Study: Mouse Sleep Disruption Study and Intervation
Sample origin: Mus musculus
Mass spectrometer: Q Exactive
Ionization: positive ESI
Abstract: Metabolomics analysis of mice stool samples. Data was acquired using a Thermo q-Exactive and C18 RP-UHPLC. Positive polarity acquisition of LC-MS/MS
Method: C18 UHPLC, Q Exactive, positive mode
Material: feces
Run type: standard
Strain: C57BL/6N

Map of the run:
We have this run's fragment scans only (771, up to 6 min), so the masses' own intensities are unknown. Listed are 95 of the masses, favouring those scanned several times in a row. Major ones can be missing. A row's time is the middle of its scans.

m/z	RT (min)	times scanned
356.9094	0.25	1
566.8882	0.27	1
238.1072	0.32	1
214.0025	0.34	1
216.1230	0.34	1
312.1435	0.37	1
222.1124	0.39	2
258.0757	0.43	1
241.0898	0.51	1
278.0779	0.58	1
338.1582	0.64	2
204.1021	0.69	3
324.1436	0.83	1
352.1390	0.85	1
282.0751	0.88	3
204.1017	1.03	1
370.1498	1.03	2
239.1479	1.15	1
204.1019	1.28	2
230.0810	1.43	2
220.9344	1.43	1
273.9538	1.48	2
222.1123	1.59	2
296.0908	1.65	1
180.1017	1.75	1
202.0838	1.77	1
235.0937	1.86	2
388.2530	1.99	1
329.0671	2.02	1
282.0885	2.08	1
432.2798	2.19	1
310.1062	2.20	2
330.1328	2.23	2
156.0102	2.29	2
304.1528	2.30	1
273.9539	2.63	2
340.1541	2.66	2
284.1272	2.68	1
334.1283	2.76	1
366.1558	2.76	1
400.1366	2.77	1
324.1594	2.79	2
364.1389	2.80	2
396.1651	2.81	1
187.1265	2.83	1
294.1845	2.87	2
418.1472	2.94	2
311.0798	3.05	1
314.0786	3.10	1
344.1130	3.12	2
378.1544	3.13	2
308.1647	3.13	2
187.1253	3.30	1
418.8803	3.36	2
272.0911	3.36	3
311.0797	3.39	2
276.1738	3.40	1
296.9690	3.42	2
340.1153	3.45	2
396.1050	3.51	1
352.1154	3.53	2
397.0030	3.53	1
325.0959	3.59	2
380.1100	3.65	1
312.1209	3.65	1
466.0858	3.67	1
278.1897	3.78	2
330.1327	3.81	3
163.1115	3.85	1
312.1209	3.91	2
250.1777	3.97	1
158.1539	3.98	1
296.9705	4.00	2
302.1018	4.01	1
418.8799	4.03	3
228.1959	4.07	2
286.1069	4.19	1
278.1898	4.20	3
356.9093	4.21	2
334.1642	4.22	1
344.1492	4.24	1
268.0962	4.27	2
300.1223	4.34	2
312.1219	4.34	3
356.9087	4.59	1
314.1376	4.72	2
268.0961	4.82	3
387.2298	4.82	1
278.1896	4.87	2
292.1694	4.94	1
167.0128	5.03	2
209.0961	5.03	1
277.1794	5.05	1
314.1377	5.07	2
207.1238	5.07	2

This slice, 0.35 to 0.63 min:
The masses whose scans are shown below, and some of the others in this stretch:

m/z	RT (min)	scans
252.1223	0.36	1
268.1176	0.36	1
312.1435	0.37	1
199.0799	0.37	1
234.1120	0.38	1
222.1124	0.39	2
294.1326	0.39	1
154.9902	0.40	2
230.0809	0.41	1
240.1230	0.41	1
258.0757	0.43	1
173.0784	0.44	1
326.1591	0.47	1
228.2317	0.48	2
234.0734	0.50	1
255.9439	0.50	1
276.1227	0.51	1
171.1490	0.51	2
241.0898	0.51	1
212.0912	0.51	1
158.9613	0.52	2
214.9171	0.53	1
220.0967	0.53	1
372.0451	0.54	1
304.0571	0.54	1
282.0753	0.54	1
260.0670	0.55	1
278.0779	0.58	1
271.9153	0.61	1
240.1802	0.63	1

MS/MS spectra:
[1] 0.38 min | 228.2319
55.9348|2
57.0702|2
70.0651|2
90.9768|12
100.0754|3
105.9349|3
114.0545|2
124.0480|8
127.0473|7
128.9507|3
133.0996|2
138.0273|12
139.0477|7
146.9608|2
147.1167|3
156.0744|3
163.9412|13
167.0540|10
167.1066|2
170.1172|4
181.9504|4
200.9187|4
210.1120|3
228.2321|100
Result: Best ion formula, uncertain: C14H30NO+. This scan alone may not settle the call.

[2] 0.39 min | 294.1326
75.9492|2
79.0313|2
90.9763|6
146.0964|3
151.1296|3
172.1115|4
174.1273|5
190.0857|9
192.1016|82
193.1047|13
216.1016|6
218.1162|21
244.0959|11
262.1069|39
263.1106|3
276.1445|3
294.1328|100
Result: Precursor loses CH4O to 262.1069. Ranked ion formulas (unconfirmed): C15H20NO5+, score 0.66. Assuming C15H20NO5+: fragments: 262.1069 C14H16NO4+, 244.0959 C14H14NO3+, 218.1162 C13H16NO2+, 216.1016 C13H14NO2+, 192.1016 C11H14NO2+, 190.0857 C11H12NO2+, 174.1273 C12H16N+, 172.1115 C12H14N+. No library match.

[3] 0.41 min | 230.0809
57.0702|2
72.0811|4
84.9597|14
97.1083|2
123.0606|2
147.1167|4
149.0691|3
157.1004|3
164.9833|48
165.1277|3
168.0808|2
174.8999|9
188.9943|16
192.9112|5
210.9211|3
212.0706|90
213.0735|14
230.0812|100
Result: Best ion formula, uncertain: C13H12NO3+. This scan alone may not settle the call.

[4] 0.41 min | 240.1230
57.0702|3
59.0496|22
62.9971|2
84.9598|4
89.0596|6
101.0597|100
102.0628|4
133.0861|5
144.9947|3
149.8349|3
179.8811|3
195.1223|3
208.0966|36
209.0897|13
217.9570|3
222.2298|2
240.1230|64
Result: Best ion formula, uncertain: C12H18NO4+. (p = 0.61).
Annotated peaks:
  240.1230: C12H18NO4+ precursor
  208.0966: C11H14NO3+ loss of CH4O
  133.0861: C6H13O3+
  101.0597: C5H9O2+
  89.0596: C4H9O2+
  59.0496: C3H7O+

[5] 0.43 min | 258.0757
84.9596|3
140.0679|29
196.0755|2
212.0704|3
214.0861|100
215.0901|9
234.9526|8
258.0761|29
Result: Best ion formula, uncertain: C14H12NO4+. (p = 0.80).
Annotated peaks:
  258.0761: C14H12NO4+ precursor
  214.0861: C13H12NO2+ loss of CO2

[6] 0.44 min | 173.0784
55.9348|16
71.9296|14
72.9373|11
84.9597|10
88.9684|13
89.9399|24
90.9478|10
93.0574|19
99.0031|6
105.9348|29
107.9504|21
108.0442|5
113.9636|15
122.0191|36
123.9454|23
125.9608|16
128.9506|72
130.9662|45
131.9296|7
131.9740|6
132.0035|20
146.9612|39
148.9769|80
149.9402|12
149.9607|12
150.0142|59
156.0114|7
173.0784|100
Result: Reads as inorganic or metal-containing ion. This scan alone may not settle the call. (p = 0.78)

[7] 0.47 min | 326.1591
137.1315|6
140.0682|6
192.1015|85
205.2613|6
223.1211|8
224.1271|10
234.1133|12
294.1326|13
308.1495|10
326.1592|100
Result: C16H24NO6+; most likely C16H23NO6 as [M+H]+. No structure assigned. (p = 0.76).
Ranked candidates for C16H23NO6 [M+H]+:
  CCCC(=NCC(=O)O)C1=C(O)C(C(=O)OC)C(C)(C)CC1=O 0.08
  CCOC(=O)CC1(C(=O)OC)C(C(=O)OC)=C(C)N2CCCC21 0.04
  not listed 0.88
Annotated peaks:
  326.1592: C16H24NO6+ precursor
  308.1495: C16H22NO5+ loss of H2O
  294.1326: C15H20NO5+ loss of CH4O
  234.1133: C13H16NO3+ loss of C3H8O3
  224.1271: C12H18NO3+
  192.1015: C11H14NO2+
  137.1315: C10H17+

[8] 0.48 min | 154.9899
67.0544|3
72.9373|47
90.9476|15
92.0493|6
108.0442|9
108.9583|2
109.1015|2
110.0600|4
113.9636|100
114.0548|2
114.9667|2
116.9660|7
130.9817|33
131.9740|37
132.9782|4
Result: Reads as inorganic or metal-containing ion. (p = 0.80)

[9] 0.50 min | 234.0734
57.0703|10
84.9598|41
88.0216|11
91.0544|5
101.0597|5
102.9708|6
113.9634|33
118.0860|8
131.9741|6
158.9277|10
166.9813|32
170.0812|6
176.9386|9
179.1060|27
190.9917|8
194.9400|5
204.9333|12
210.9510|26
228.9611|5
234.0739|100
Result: Best ion formula, uncertain: C10H13NNaO4+. This ion alone may not settle the call. Much of the strong signal is not assigned to this ion.

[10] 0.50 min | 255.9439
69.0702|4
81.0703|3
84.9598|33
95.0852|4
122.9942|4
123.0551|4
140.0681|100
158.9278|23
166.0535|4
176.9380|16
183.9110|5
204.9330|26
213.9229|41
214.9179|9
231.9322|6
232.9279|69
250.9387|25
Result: Reads as inorganic or metal-containing ion. (p = 0.80)

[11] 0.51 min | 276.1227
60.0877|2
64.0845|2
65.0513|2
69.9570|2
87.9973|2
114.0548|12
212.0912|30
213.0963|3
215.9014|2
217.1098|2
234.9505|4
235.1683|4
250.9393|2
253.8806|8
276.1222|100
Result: Ranked ion formulas (unconfirmed): C15H18NO4+, score 0.35. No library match.

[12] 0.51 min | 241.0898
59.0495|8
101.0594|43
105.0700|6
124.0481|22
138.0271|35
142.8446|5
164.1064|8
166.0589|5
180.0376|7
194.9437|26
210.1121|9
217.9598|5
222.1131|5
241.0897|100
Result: Best ion formula, uncertain: C11H14NO5+. The selected precursor is its M+1 isotope peak.

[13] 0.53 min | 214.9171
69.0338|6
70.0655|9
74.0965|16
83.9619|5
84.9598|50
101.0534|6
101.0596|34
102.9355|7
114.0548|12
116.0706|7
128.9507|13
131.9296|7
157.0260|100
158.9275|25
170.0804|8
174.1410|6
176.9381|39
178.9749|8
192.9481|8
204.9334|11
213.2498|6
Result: Reads as inorganic or metal-containing ion. (p = 0.80)

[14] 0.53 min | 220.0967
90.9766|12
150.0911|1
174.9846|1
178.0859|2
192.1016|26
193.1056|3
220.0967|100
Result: Best ion formula, uncertain: C12H14NO3+. (p = 0.83).
Annotated peaks:
  220.0967: C12H14NO3+ precursor
  192.1016: C11H14NO2+ loss of CO
  178.0859: C10H12NO2+ loss of C2H2O
  150.0911: C9H12NO+ loss of C3H2O2

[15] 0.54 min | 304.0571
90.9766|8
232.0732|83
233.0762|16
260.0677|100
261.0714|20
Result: Best ion formula, uncertain: C16H11NNaO4+. (p = 0.57).
Ranked candidates for C16H11NO4 [M+Na]+:
  O=C(O)C(=O)N1c2ccccc2CC(=O)c2ccccc21 (in silico) 0.06
  O=C(O)C(=O)N1c2ccccc2C2OC2c2ccccc21 (in silico) 0.04
  not listed 0.90
Annotated peaks:
  260.0677: C15H11NNaO2+ loss of CO2
  232.0732: C14H11NNaO+ loss of C2O3

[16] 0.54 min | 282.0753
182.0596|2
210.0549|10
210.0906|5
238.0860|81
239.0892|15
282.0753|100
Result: C16H12NO4+; most likely C16H11NO4 as [M+H]+. No structure assigned. (p = 0.82).
Annotated peaks:
  282.0753: C16H12NO4+ precursor
  238.0860: C15H12NO2+ loss of CO2
  210.0906: C14H12NO+ loss of C2O3
  210.0549: C13H8NO2+ loss of C3H4O2

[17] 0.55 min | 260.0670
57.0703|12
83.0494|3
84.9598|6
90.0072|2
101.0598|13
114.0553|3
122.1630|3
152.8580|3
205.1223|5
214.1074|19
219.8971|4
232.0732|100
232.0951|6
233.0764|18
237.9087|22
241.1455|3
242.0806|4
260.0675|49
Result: Precursor loses CO to 232.0732. Formula: undetermined. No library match.

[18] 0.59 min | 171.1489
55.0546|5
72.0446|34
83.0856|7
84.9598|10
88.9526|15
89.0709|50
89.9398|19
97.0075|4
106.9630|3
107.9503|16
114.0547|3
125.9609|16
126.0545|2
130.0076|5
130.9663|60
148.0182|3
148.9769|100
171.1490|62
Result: Best ion formula, uncertain: C9H19N2O+. Much of the strong signal is not assigned to this ion.

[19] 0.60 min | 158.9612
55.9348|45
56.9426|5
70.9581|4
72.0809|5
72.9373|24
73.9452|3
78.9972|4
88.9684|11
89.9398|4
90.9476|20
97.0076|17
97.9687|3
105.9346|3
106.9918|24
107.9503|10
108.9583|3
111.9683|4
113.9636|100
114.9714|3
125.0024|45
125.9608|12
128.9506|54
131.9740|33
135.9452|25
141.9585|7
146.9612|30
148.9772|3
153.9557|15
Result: Reads as inorganic or metal-containing ion. (p = 0.80)

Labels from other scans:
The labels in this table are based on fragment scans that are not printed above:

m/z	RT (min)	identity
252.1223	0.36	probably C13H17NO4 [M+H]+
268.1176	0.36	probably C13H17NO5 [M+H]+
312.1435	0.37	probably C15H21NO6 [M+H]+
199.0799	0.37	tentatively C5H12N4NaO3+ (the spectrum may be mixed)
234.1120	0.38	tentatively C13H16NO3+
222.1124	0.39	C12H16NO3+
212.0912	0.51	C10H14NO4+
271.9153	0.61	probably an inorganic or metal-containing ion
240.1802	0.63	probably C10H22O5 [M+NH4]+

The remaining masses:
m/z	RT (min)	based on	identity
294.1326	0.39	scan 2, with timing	probably [M+H-H2O]+ of the molecule that gives 312.1435 (C15H21NO6)
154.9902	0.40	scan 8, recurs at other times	probably an inorganic or metal-containing ion (perhaps background, or a peak's tail)
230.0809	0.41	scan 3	tentatively C13H12NO3+
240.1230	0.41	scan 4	tentatively C12H18NO4+
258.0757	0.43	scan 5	tentatively C14H12NO4+
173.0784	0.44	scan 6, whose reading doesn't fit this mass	unknown
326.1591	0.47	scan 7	probably C16H23NO6 [M+H]+
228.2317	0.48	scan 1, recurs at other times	tentatively C14H30NO+ (perhaps background, or a peak's tail)
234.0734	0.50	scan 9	tentatively C10H13NNaO4+ (the spectrum may be mixed)
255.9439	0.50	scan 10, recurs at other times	probably an inorganic or metal-containing ion (perhaps background, or a peak's tail)
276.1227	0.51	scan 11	unknown
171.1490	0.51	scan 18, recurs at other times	tentatively C9H19N2O+ (the spectrum may be mixed) (perhaps background, or a peak's tail)
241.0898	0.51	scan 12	perhaps an isotope peak of C11H14NO5+
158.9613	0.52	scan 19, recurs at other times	probably an inorganic or metal-containing ion (perhaps background, or a peak's tail)
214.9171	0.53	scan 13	probably an inorganic or metal-containing ion
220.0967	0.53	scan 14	tentatively C12H14NO3+
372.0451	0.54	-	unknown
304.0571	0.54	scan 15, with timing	probably [M+Na]+ of the molecule that gives 282.0753 (C16H11NO4)
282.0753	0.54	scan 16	probably C16H11NO4 [M+H]+
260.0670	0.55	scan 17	unknown
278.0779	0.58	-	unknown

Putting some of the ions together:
- At 0.37 min, 2 masses probably come from one molecule, C15H21NO6: 312.1435 [M+H]+ and 294.1326 [M+H-H2O]+.
- At 0.54 min, 2 masses probably come from one molecule, C16H11NO4: 282.0753 [M+H]+ and 304.0571 [M+Na]+.